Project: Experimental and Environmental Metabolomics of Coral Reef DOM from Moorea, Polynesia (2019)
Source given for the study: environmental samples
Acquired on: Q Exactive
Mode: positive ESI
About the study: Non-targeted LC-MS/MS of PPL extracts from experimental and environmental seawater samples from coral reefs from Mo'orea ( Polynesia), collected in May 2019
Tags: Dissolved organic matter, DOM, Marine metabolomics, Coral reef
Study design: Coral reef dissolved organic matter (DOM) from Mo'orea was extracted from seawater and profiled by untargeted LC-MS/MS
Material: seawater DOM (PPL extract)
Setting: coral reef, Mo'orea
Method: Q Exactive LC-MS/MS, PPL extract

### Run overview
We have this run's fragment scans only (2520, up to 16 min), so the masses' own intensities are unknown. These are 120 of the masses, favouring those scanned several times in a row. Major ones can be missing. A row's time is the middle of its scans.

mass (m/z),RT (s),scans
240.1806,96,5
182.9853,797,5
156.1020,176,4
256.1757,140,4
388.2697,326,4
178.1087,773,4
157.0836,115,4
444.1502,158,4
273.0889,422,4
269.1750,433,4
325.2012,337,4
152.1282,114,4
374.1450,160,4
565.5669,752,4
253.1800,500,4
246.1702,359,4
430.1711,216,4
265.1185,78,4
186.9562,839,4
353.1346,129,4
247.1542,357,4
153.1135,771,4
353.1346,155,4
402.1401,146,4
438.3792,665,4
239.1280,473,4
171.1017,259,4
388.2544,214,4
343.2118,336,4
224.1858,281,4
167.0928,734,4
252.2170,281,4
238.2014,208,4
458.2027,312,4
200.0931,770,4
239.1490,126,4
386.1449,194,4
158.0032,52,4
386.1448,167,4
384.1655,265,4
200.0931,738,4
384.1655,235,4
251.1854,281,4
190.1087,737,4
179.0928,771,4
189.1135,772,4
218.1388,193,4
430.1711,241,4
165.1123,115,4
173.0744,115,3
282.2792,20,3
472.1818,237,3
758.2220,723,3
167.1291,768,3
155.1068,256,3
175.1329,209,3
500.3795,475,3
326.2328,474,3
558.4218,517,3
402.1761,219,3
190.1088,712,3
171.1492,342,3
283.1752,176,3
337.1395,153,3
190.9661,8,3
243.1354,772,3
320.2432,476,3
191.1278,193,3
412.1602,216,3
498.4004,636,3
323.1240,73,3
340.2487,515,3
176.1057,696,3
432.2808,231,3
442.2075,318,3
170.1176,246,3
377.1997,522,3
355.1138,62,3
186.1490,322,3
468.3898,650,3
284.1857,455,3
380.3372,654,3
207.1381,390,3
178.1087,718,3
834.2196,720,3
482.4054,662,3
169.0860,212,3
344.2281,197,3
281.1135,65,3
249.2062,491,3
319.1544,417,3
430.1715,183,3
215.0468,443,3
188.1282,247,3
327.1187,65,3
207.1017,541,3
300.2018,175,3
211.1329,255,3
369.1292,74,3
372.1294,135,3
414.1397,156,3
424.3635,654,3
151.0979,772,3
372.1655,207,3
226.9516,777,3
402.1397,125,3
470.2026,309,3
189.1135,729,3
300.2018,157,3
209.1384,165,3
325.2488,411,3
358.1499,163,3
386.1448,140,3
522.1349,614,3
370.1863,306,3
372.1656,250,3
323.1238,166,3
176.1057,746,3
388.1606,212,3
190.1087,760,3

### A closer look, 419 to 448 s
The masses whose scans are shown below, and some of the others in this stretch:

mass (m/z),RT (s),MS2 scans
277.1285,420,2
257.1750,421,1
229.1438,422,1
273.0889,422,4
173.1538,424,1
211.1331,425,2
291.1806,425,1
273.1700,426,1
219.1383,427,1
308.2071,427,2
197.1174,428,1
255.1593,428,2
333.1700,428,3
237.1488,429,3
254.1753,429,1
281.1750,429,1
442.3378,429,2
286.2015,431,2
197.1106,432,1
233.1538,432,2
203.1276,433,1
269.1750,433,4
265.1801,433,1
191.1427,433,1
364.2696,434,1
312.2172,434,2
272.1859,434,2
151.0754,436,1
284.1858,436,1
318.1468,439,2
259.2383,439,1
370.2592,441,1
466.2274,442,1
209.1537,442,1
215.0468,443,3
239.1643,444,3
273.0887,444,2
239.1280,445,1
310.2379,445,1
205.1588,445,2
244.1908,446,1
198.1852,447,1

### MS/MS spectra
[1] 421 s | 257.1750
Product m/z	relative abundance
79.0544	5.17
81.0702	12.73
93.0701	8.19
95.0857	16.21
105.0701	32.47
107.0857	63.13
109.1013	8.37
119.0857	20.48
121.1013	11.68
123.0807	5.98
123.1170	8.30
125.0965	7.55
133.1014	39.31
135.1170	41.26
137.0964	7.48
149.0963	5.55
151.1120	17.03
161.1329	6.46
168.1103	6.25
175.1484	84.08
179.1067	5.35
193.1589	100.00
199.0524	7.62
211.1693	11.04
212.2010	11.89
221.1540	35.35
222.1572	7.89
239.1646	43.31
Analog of Dodecanedioic acid (O=C(O)CCCCCCCCCCC(=O)O); mass difference +26.0157, +C2H2. Formula C14H24O4, [M+H]+. The scaffold is a hypothesis.
Peaks: m/z 79.0544 C6H7+ (C8H18O4 lost); m/z 81.0702 C6H9+ (C8H16O4 lost); m/z 93.0701 C7H9+ (C7H16O4 lost); m/z 95.0857 C7H11+ (C7H14O4 lost); m/z 105.0701 C8H9+; m/z 107.0857 C8H11+ (C6H14O4 lost); m/z 109.1013 C8H13+ (C6H12O4 lost); m/z 119.0857 C9H11+; m/z 123.0807 C8H11O+ (C6H14O3 lost); m/z 123.1170 C9H15+ (C5H10O4 lost); m/z 125.0965 C8H13O+ (C6H12O3 lost); m/z 133.1014 C10H13+; m/z 135.1170 C10H15+ (C4H10O4 lost); m/z 137.0964 C9H13O+ (C5H12O3 lost); m/z 151.1120 C10H15O+ (C4H10O3 lost); m/z 161.1329 C12H17+; m/z 175.1484 C13H19+; m/z 193.1589 C13H21O+ (CH2O2 + H2O lost); m/z 211.1693 C13H23O2+ (CH2O2 lost); m/z 221.1540 C14H21O2+ (2 H2O lost); m/z 239.1646 C14H23O3+ (H2O lost)

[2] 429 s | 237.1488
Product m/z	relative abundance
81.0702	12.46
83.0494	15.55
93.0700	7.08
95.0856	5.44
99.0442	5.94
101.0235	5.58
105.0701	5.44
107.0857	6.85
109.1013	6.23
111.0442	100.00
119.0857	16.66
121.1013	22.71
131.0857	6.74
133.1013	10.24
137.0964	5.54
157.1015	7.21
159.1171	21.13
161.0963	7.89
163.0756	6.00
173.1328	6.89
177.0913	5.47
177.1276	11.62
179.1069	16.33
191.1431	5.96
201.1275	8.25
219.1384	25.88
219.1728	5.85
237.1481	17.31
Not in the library, but it fragments like 7-methylidene-10-oxo-4-propan-2-ylundec-5-enoic acid (C=C(C=CC(CCC(=O)O)C(C)C)CCC(C)=O) offset by -16.0313 = -CH4. Formula C14H20O3, [M+H]+. The scaffold is a hypothesis.
Peaks: m/z 81.0702 C6H9+ (C8H12O3 lost); m/z 93.0700 C7H9+ (C7H12O3 lost); m/z 95.0856 C7H11+ (C7H10O3 lost); m/z 99.0442 C5H7O2+ (C9H14O lost); m/z 105.0701 C8H9+ (C6H12O3 lost); m/z 107.0857 C8H11+ (C6H10O3 lost); m/z 109.1013 C8H13+ (C6H8O3 lost); m/z 111.0442 C6H7O2+ (C8H14O lost); m/z 119.0857 C9H11+ (C5H10O3 lost); m/z 131.0857 C10H11+ (C4H10O3 lost); m/z 133.1013 C10H13+ (C4H8O3 lost); m/z 137.0964 C9H13O+ (C5H8O2 lost); m/z 157.1015 C12H13+; m/z 159.1171 C12H15+ (C2H6O3 lost); m/z 161.0963 C11H13O+ (C3H8O2 lost); m/z 163.0756 C10H11O2+ (C4H10O lost); m/z 173.1328 C13H17+ (CH2O2 + H2O lost); m/z 177.1276 C12H17O+ (C2H4O2 lost); m/z 179.1069 C11H15O2+ (C3H6O lost); m/z 201.1275 C14H17O+ (2 H2O lost); m/z 219.1384 C14H19O2+ (H2O lost); m/z 237.1481 precursor

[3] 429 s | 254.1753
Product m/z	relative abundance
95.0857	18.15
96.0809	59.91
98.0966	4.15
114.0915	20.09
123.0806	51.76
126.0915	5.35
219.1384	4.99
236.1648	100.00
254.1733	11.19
Ion formula C14H24NO3+; adduct and structure open. (p = 1.00).
Peaks: m/z 95.0857 C7H11+ (C7H13NO3 lost); m/z 96.0809 C6H10N+ (C8H14O3 lost); m/z 98.0966 C6H12N+ (C8H12O3 lost); m/z 114.0915 C6H12NO+ (C8H12O2 lost); m/z 123.0806 C8H11O+ (C6H13NO2 lost); m/z 126.0915 C7H12NO+ (C7H12O2 lost); m/z 219.1384 C14H19O2+ (H2O + NH3 lost); m/z 236.1648 C14H22NO2+ (H2O lost); m/z 254.1733 precursor

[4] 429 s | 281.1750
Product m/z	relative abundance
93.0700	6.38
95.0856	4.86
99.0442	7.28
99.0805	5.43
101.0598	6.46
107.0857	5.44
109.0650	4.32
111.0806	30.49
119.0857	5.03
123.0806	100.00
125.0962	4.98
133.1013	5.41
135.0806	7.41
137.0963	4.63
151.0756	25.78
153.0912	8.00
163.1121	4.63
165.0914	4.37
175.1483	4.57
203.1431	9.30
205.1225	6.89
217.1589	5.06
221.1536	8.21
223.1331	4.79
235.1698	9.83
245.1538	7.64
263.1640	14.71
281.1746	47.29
Ion formula C16H25O4+; adduct and structure open. (p = 1.00).
Peaks: m/z 93.0700 C7H9+ (C9H16O4 lost); m/z 95.0856 C7H11+ (C9H14O4 lost); m/z 99.0442 C5H7O2+ (C11H18O2 lost); m/z 99.0805 C6H11O+ (C10H14O3 lost); m/z 101.0598 C5H9O2+ (C11H16O2 lost); m/z 107.0857 C8H11+ (C8H14O4 lost); m/z 109.0650 C7H9O+ (C9H16O3 lost); m/z 111.0806 C7H11O+ (C9H14O3 lost); m/z 119.0857 C9H11+ (C7H14O4 lost); m/z 123.0806 C8H11O+ (C8H14O3 lost); m/z 125.0962 C8H13O+ (C8H12O3 lost); m/z 133.1013 C10H13+ (C6H12O4 lost); m/z 135.0806 C9H11O+ (C7H14O3 lost); m/z 137.0963 C9H13O+ (C7H12O3 lost); m/z 151.0756 C9H11O2+ (C7H14O2 lost); m/z 153.0912 C9H13O2+ (C7H12O2 lost); m/z 163.1121 C11H15O+ (C5H10O3 lost); m/z 165.0914 C10H13O2+ (C6H12O2 lost); m/z 175.1483 C13H19+ (C3H6O4 lost); m/z 203.1431 C14H19O+ (C2H6O3 lost); m/z 205.1225 C13H17O2+ (C3H8O2 lost); m/z 217.1589 C15H21O+ (CH2O2 + H2O lost); m/z 221.1536 C14H21O2+ (C2H4O2 lost); m/z 223.1331 C13H19O3+ (C3H6O lost); m/z 235.1698 C15H23O2+ (CH2O2 lost); m/z 245.1538 C16H21O2+ (2 H2O lost); m/z 263.1640 C16H23O3+ (H2O lost); m/z 281.1746 precursor

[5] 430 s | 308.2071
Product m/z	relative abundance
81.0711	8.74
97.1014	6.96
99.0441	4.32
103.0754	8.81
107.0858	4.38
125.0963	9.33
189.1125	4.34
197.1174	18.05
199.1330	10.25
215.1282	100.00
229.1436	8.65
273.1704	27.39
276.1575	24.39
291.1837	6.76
Ion C14H30NO6+, likely [M+NH4]+ of C14H26O6; structure open. (p = 0.98). Class: Hydroxy acids and derivatives.
Structure candidates for C14H26O6 [M+NH4]+, most likely first: COCCOCCOC(=O)CCCCCCCC(=O)O (in silico) (13%); not listed (87%)
Peaks: m/z 97.1014 C7H13+; m/z 99.0441 C5H7O2+; m/z 103.0754 C5H11O2+; m/z 107.0858 C8H11+; m/z 125.0963 C8H13O+; m/z 189.1125 C9H17O4+ (C5H13NO2 lost); m/z 197.1174 C11H17O3+; m/z 199.1330 C11H19O3+; m/z 215.1282 C11H19O4+; m/z 229.1436 C12H21O4+; m/z 273.1704 C14H25O5+ (H2O + NH3 lost)

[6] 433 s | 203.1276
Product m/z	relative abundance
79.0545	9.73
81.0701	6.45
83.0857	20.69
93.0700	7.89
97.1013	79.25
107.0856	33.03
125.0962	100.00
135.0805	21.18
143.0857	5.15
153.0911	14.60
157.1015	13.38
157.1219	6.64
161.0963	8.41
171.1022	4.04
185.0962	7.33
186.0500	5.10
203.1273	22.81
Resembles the [M+H]+ spectrum of Azelaic acid (O=C(O)CCCCCCCC(=O)O, m/z 189.1121); the precursor differs by +CH2. Likely C10H18O4, observed as [M+H]+. The formula is firmer than the structure.
Peaks: m/z 79.0545 C6H7+; m/z 81.0701 C6H9+ (C4H10O4 lost); m/z 83.0857 C6H11+ (C4H8O4 lost); m/z 93.0700 C7H9+; m/z 97.1013 C7H13+ (C3H6O4 lost); m/z 107.0856 C8H11+; m/z 125.0962 C8H13O+ (C2H6O3 lost); m/z 135.0805 C9H11O+; m/z 153.0911 C9H13O2+; m/z 157.1219 C9H17O2+ (CH2O2 lost); m/z 171.1022 C9H15O3+ (CH4O lost); m/z 203.1273 precursor

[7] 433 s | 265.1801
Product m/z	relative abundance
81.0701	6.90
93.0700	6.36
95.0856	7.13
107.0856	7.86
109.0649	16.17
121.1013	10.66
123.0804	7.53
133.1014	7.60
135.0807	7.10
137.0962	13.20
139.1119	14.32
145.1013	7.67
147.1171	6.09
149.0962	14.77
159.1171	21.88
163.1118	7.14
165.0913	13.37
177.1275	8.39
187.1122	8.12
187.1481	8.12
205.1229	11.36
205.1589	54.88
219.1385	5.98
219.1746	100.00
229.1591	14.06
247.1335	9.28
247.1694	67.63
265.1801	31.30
Ion C16H25O3+, likely [M+H]+ of C16H24O3; structure open. (p = 0.88).
Peaks: m/z 81.0701 C6H9+ (C10H16O3 lost); m/z 93.0700 C7H9+ (C9H16O3 lost); m/z 95.0856 C7H11+ (C9H14O3 lost); m/z 107.0856 C8H11+ (C8H14O3 lost); m/z 109.0649 C7H9O+ (C9H16O2 lost); m/z 123.0804 C8H11O+ (C8H14O2 lost); m/z 133.1014 C10H13+ (C6H12O3 lost); m/z 135.0807 C9H11O+ (C7H14O2 lost); m/z 137.0962 C9H13O+ (C7H12O2 lost); m/z 139.1119 C9H15O+ (C7H10O2 lost); m/z 145.1013 C11H13+ (C5H12O3 lost); m/z 147.1171 C11H15+ (C5H10O3 lost); m/z 149.0962 C10H13O+ (C6H12O2 lost); m/z 159.1171 C12H15+ (C4H10O3 lost); m/z 163.1118 C11H15O+ (C5H10O2 lost); m/z 165.0913 C10H13O2+ (C6H12O lost); m/z 177.1275 C12H17O+ (C4H8O2 lost); m/z 187.1122 C13H15O+; m/z 187.1481 C14H19+ (C2H6O3 lost); m/z 205.1229 C13H17O2+ (C3H8O lost); m/z 205.1589 C14H21O+ (C2H4O2 lost); m/z 219.1385 C14H19O2+ (C2H6O lost); m/z 219.1746 C15H23O+ (CH2O2 lost); m/z 229.1591 C16H21O+ (2 H2O lost); m/z 247.1694 C16H23O2+ (H2O lost); m/z 265.1801 precursor

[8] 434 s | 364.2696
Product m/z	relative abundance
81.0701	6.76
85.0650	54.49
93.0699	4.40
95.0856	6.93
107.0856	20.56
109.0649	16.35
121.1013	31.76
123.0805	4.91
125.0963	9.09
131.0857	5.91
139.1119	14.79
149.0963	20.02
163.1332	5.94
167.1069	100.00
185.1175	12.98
Ion C18H38NO6+, likely [M+NH4]+ of C18H34O6; structure open. (p = 0.99).
Peaks: m/z 81.0701 C6H9+; m/z 85.0650 C5H9O+; m/z 93.0699 C7H9+; m/z 95.0856 C7H11+; m/z 107.0856 C8H11+; m/z 109.0649 C7H9O+; m/z 123.0805 C8H11O+; m/z 125.0963 C8H13O+; m/z 131.0857 C10H11+; m/z 139.1119 C9H15O+; m/z 149.0963 C10H13O+; m/z 163.1332 C8H19O3+; m/z 167.1069 C10H15O2+; m/z 185.1175 C10H17O3+

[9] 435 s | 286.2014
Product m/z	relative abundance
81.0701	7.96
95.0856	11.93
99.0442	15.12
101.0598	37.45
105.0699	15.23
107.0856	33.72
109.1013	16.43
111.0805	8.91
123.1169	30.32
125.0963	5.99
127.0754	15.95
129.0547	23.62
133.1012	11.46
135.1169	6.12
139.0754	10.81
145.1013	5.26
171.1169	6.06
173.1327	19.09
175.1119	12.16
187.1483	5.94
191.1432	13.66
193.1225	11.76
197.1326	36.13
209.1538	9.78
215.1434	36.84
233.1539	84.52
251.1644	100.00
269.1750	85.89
Ion C15H28NO4+, likely [M+NH4]+ of C15H24O4; structure open. (p = 0.98).
Peaks: m/z 81.0701 C6H9+; m/z 95.0856 C7H11+ (C8H17NO4 lost); m/z 99.0442 C5H7O2+ (C10H21NO2 lost); m/z 101.0598 C5H9O2+ (C10H19NO2 lost); m/z 105.0699 C8H9+; m/z 107.0856 C8H11+ (C7H17NO4 lost); m/z 109.1013 C8H13+ (C7H15NO4 lost); m/z 111.0805 C7H11O+ (C8H17NO3 lost); m/z 123.1169 C9H15+ (C6H13NO4 lost); m/z 125.0963 C8H13O+ (C7H15NO3 lost); m/z 127.0754 C7H11O2+ (C8H17NO2 lost); m/z 129.0547 C6H9O3+ (C9H19NO lost); m/z 133.1012 C10H13+; m/z 135.1169 C10H15+ (C5H13NO4 lost); m/z 139.0754 C8H11O2+ (C7H17NO2 lost); m/z 145.1013 C11H13+; m/z 171.1169 C13H15+; m/z 173.1327 C13H17+; m/z 175.1119 C12H15O+; m/z 187.1483 C14H19+; m/z 191.1432 C13H19O+; m/z 193.1225 C12H17O2+; m/z 197.1326 C15H17+; m/z 209.1538 C13H21O2+ (C2H7NO2 lost); m/z 215.1434 C15H19O+; m/z 233.1539 C15H21O2+ (2 H2O + NH3 lost); m/z 251.1644 C15H23O3+ (H2O + NH3 lost); m/z 269.1750 C15H25O4+ (NH3 lost)

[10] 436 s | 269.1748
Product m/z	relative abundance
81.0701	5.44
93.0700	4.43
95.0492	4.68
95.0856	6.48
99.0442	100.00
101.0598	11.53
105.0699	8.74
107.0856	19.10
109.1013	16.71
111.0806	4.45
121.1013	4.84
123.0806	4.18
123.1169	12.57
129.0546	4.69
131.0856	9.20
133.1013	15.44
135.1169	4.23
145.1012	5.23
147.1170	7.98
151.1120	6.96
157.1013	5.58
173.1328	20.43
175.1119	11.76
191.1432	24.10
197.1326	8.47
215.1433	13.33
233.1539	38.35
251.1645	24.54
Elutes with scan 9, and the two masses fit one molecule, C15H24O4, as [M+NH4]+ there and [M+H]+ here. The ion is then C15H25O4+.
Peaks: m/z 81.0701 C6H9+ (C9H16O4 lost); m/z 93.0700 C7H9+ (C8H16O4 lost); m/z 95.0492 C6H7O+ (C9H18O3 lost); m/z 95.0856 C7H11+ (C8H14O4 lost); m/z 99.0442 C5H7O2+ (C10H18O2 lost); m/z 101.0598 C5H9O2+ (C10H16O2 lost); m/z 105.0699 C8H9+ (C7H16O4 lost); m/z 107.0856 C8H11+ (C7H14O4 lost); m/z 109.1013 C8H13+ (C7H12O4 lost); m/z 111.0806 C7H11O+ (C8H14O3 lost); m/z 123.0806 C8H11O+ (C7H14O3 lost); m/z 123.1169 C9H15+ (C6H10O4 lost); m/z 129.0546 C6H9O3+ (C9H16O lost); m/z 131.0856 C10H11+; m/z 133.1013 C10H13+ (C5H12O4 lost); m/z 135.1169 C10H15+ (C5H10O4 lost); m/z 145.1012 C11H13+; m/z 147.1170 C11H15+ (C4H10O4 lost); m/z 151.1120 C10H15O+ (C5H10O3 lost); m/z 157.1013 C12H13+; m/z 173.1328 C13H17+; m/z 175.1119 C12H15O+; m/z 191.1432 C13H19O+ (C2H6O3 lost); m/z 197.1326 C15H17+; m/z 215.1433 C15H19O+ (3 H2O lost); m/z 233.1539 C15H21O2+ (2 H2O lost); m/z 251.1645 C15H23O3+ (H2O lost)

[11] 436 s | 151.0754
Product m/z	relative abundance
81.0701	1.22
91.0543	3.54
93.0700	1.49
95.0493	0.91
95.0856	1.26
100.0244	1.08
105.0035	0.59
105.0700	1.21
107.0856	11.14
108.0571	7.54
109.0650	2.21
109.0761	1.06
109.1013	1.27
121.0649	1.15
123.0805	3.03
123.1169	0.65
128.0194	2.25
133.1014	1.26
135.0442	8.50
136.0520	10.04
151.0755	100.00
Ion formula C9H11O2+; adduct and structure open. (p = 1.00). Class: Phenols.
Structure candidates for C9H12O3 [M+H-H2O]+, most likely first: 2,6-Dimethoxy-4-methylphenol, COc1cc(C)cc(OC)c1O (13%); not listed (87%)
Peaks: m/z 81.0701 C6H9+ (C3H2O2 lost); m/z 91.0543 C7H7+ (C2H4O2 lost); m/z 93.0700 C7H9+ (C2H2O2 lost); m/z 95.0493 C6H7O+ (C3H4O lost); m/z 95.0856 C7H11+ (C2O2 lost); m/z 105.0700 C8H9+ (CH2O2 lost); m/z 107.0856 C8H11+ (CO2 lost); m/z 108.0571 C7H8O+•; m/z 109.0650 C7H9O+ (C2H2O lost); m/z 121.0649 C8H9O+ (CH2O lost); m/z 123.0805 C8H11O+ (CO lost); m/z 135.0442 C8H7O2+ (CH4 lost); m/z 136.0520 C8H8O2+•; m/z 151.0755 precursor

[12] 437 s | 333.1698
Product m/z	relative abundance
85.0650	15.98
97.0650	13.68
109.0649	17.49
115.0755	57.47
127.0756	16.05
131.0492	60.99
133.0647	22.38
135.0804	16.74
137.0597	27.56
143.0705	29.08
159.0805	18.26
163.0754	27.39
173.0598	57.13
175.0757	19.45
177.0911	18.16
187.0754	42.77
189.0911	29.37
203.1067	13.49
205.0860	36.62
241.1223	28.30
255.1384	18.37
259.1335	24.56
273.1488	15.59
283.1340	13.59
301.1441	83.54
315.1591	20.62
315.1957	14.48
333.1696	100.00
Ion formula C19H25O5+; adduct and structure open. (p = 1.00).
Peaks: m/z 85.0650 C5H9O+; m/z 97.0650 C6H9O+; m/z 109.0649 C7H9O+; m/z 115.0755 C6H11O2+; m/z 127.0756 C7H11O2+; m/z 131.0492 C9H7O+; m/z 133.0647 C9H9O+; m/z 135.0804 C9H11O+ (C10H14O4 lost); m/z 137.0597 C8H9O2+ (C11H16O3 lost); m/z 143.0705 C7H11O3+ (C12H14O2 lost); m/z 159.0805 C11H11O+ (C8H14O4 lost); m/z 163.0754 C10H11O2+ (C9H14O3 lost); m/z 173.0598 C11H9O2+ (C8H16O3 lost); m/z 175.0757 C11H11O2+ (C8H14O3 lost); m/z 177.0911 C11H13O2+ (C8H12O3 lost); m/z 187.0754 C12H11O2+ (C7H14O3 lost); m/z 189.0911 C12H13O2+ (C7H12O3 lost); m/z 203.1067 C13H15O2+ (C6H10O3 lost); m/z 205.0860 C12H13O3+ (C7H12O2 lost); m/z 241.1223 C16H17O2+ (C3H8O3 lost); m/z 255.1384 C17H19O2+ (C2H6O3 lost); m/z 259.1335 C16H19O3+ (C3H6O2 lost); m/z 273.1488 C17H21O3+ (C2H4O2 lost); m/z 283.1340 C18H19O3+; m/z 301.1441 C18H21O4+ (CH4O lost); m/z 315.1591 C19H23O4+ (H2O lost); m/z 333.1696 precursor

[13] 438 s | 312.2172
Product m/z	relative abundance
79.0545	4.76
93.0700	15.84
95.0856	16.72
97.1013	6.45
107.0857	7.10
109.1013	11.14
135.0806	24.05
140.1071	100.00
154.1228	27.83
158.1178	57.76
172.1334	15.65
Ion formula C17H30NO4+; adduct and structure open. (p = 1.00).
Peaks: m/z 79.0545 C6H7+; m/z 93.0700 C7H9+; m/z 95.0856 C7H11+; m/z 97.1013 C7H13+; m/z 107.0857 C8H11+; m/z 109.1013 C8H13+; m/z 135.0806 C9H11O+ (C8H19NO3 lost); m/z 140.1071 C8H14NO+ (C9H16O3 lost); m/z 154.1228 C9H16NO+ (C8H14O3 lost); m/z 158.1178 C8H16NO2+ (C9H14O2 lost); m/z 172.1334 C9H18NO2+ (C8H12O2 lost)

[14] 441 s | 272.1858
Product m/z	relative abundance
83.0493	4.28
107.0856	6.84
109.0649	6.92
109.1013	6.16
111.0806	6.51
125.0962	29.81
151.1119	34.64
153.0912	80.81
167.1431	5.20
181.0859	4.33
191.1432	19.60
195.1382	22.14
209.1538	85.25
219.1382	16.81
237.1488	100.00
Ion formula C14H26NO4+; adduct and structure open. (p = 1.00).
Peaks: m/z 83.0493 C5H7O+ (C9H19NO3 lost); m/z 107.0856 C8H11+ (C6H15NO4 lost); m/z 109.0649 C7H9O+ (C7H17NO3 lost); m/z 109.1013 C8H13+ (C6H13NO4 lost); m/z 111.0806 C7H11O+ (C7H15NO3 lost); m/z 125.0962 C8H13O+ (C6H13NO3 lost); m/z 151.1119 C10H15O+ (C4H11NO3 lost); m/z 153.0912 C9H13O2+ (C5H13NO2 lost); m/z 167.1431 C11H19O+ (C3H7NO3 lost); m/z 191.1432 C13H19O+; m/z 195.1382 C12H19O2+ (C2H7NO2 lost); m/z 209.1538 C13H21O2+ (CH5NO2 lost); m/z 219.1382 C14H19O2+ (2 H2O + NH3 lost); m/z 237.1488 C14H21O3+ (H2O + NH3 lost)

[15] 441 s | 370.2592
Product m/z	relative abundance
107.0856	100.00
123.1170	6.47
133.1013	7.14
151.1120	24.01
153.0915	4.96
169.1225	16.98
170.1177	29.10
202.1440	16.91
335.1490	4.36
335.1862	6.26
Ion formula C20H36NO5+; adduct and structure open. (p = 1.00).
Peaks: m/z 107.0856 C8H11+; m/z 123.1170 C9H15+; m/z 133.1013 C10H13+; m/z 151.1120 C10H15O+; m/z 153.0915 C9H13O2+; m/z 169.1225 C10H17O2+; m/z 170.1177 C9H16NO2+; m/z 202.1440 C10H20NO3+ (C10H16O2 lost)

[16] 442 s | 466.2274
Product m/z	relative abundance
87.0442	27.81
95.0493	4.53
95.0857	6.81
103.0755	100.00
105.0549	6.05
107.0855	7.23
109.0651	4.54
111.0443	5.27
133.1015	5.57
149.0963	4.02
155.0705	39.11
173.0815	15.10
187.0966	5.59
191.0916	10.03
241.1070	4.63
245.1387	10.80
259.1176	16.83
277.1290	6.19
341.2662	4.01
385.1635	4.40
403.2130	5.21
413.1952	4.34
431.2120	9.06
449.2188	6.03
Ion C20H36NO11+, likely [M+NH4]+ of C20H32O11; structure open. (p = 0.98).
Structure candidates for C20H32O11 [M+NH4]+, most likely first: CC(O)CC(=O)OC(C)CC(=O)OC(C)CC(=O)OC(C)CC(=O)OC(C)CC(=O)O (27%); not listed (73%)
Peaks: m/z 87.0442 C4H7O2+; m/z 95.0493 C6H7O+; m/z 95.0857 C7H11+; m/z 103.0755 C5H11O2+; m/z 105.0549 C4H9O3+; m/z 107.0855 C8H11+; m/z 109.0651 C7H9O+; m/z 111.0443 C6H7O2+; m/z 133.1015 C10H13+; m/z 149.0963 C10H13O+; m/z 155.0705 C8H11O3+; m/z 173.0815 C8H13O4+; m/z 187.0966 C9H15O4+; m/z 191.0916 C8H15O5+; m/z 241.1070 C12H17O5+; m/z 245.1387 C12H21O5+; m/z 259.1176 C12H19O6+; m/z 277.1290 C12H21O7+ (C8H15NO4 lost)

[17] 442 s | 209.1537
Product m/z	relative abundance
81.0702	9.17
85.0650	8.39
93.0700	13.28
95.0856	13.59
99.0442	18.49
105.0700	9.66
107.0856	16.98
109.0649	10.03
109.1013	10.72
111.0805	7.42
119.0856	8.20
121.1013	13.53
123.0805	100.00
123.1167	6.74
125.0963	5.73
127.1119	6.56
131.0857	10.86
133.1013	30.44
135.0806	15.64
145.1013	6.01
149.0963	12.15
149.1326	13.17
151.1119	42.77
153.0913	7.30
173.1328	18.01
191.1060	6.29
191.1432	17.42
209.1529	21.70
Ion formula C13H21O2+; adduct and structure open. (p = 1.00).
Peaks: m/z 81.0702 C6H9+ (C7H12O2 lost); m/z 85.0650 C5H9O+ (C8H12O lost); m/z 93.0700 C7H9+ (C6H12O2 lost); m/z 95.0856 C7H11+ (C6H10O2 lost); m/z 99.0442 C5H7O2+ (C8H14 lost); m/z 105.0700 C8H9+ (C5H12O2 lost); m/z 107.0856 C8H11+ (C5H10O2 lost); m/z 109.0649 C7H9O+ (C6H12O lost); m/z 109.1013 C8H13+ (C5H8O2 lost); m/z 111.0805 C7H11O+ (C6H10O lost); m/z 119.0856 C9H11+ (C4H10O2 lost); m/z 123.0805 C8H11O+ (C5H10O lost); m/z 123.1167 C9H15+ (C4H6O2 lost); m/z 125.0963 C8H13O+ (C5H8O lost); m/z 127.1119 C8H15O+ (C5H6O lost); m/z 131.0857 C10H11+; m/z 133.1013 C10H13+ (C3H8O2 lost); m/z 135.0806 C9H11O+ (C4H10O lost); m/z 145.1013 C11H13+; m/z 149.0963 C10H13O+ (C3H8O lost); m/z 149.1326 C11H17+ (C2H4O2 lost); m/z 151.1119 C10H15O+ (C3H6O lost); m/z 153.0913 C9H13O2+ (C4H8 lost); m/z 173.1328 C13H17+ (2 H2O lost); m/z 191.1432 C13H19O+ (H2O lost); m/z 209.1529 precursor

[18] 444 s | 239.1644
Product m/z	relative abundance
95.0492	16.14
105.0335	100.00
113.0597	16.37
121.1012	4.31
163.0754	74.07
Ion formula C14H23O3+; adduct and structure open. (p = 0.96).
Peaks: m/z 95.0492 C6H7O+ (C8H16O2 lost); m/z 105.0335 C7H5O+; m/z 113.0597 C6H9O2+ (C8H14O lost)

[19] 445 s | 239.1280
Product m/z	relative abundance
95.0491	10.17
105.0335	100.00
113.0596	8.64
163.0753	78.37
Ion C13H19O4+, likely [M+H]+ of C13H18O4; structure open. (p = 0.99). Class: Benzene and substituted derivatives.
Peaks: m/z 95.0491 C6H7O+ (C7H12O3 lost); m/z 105.0335 C7H5O+ (C6H14O3 lost); m/z 113.0596 C6H9O2+ (C7H10O2 lost); m/z 163.0753 C10H11O2+ (C3H8O2 lost)

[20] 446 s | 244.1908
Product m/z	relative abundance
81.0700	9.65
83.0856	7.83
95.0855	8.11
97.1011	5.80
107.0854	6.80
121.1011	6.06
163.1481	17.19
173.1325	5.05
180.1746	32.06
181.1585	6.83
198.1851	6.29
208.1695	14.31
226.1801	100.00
Ion C13H26NO3+, likely [M+H]+ of C13H25NO3; structure open. (p = 0.99). Class: Fatty Acyls.
Structure candidates for C13H25NO3 [M+H]+, most likely first: 13-amino-13-oxotridecanoic acid, NC(=O)CCCCCCCCCCCC(=O)O (in silico) (21%); not listed (79%)
Peaks: m/z 81.0700 C6H9+ (C7H17NO3 lost); m/z 83.0856 C6H11+ (C7H15NO3 lost); m/z 95.0855 C7H11+ (C6H15NO3 lost); m/z 97.1011 C7H13+ (C6H13NO3 lost); m/z 107.0854 C8H11+; m/z 163.1481 C12H19+; m/z 173.1325 C13H17+; m/z 180.1746 C12H22N+ (CH2O2 + H2O lost); m/z 181.1585 C12H21O+ (CH5NO2 lost); m/z 198.1851 C12H24NO+ (CH2O2 lost); m/z 208.1695 C13H22NO+ (2 H2O lost); m/z 226.1801 C13H24NO2+ (H2O lost)

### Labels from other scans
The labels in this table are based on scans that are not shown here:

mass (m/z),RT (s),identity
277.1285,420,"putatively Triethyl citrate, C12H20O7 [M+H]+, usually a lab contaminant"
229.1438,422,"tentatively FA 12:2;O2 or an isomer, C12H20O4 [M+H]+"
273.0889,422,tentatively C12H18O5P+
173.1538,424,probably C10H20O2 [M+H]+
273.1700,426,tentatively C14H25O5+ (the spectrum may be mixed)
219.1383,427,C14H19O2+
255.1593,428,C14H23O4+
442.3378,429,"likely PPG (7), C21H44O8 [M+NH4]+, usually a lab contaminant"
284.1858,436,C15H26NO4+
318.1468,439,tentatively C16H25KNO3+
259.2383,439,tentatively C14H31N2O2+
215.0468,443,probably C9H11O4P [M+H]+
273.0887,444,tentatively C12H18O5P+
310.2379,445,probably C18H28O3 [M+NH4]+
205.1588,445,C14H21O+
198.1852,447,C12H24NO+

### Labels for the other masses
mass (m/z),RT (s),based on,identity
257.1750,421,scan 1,probably C14H24O4 [M+H]+
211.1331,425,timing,probably [M+H-H2O]+ of the molecule that gives 229.1438 (tentatively FA 12:2;O2 or an isomer)
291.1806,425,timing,probably [M+H]+ of the molecule that gives 308.2071 (C14H26O6)
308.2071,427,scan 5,probably C14H26O6 [M+NH4]+
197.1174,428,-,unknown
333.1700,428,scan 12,C19H25O5+
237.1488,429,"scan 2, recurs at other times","probably C14H20O3 [M+H]+ (perhaps background, or a peak's tail)"
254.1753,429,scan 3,C14H24NO3+
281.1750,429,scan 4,C16H25O4+
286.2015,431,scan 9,probably C15H24O4 [M+NH4]+
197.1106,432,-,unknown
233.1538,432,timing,probably [M+H-2H2O]+ of the molecule that gives 286.2015 (C15H24O4)
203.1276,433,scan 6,probably C10H18O4 [M+H]+
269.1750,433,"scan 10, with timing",probably [M+H]+ of the molecule that gives 286.2015 (C15H24O4)
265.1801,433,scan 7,probably C16H24O3 [M+H]+
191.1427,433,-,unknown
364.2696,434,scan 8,probably C18H34O6 [M+NH4]+
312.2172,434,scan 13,C17H30NO4+
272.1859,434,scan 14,C14H26NO4+
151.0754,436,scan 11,C9H11O2+
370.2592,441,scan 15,C20H36NO5+
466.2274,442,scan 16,probably C20H32O11 [M+NH4]+
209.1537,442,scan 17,C13H21O2+
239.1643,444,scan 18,C14H23O3+
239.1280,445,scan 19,probably C13H18O4 [M+H]+
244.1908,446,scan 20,probably C13H25NO3 [M+H]+

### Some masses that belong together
- At 422 s, 2 masses probably come from one molecule, tentatively FA 12:2;O2 or an isomer (C12H20O4): 229.1438 [M+H]+ and 211.1331 [M+H-H2O]+.
- At 427 s, 2 masses probably come from one molecule, C14H26O6: 308.2071 [M+NH4]+ and 291.1806 [M+H]+.
- At 431 s, 3 masses probably come from one molecule, C15H24O4: 286.2015 [M+NH4]+, 269.1750 [M+H]+ and 233.1538 [M+H-2H2O]+.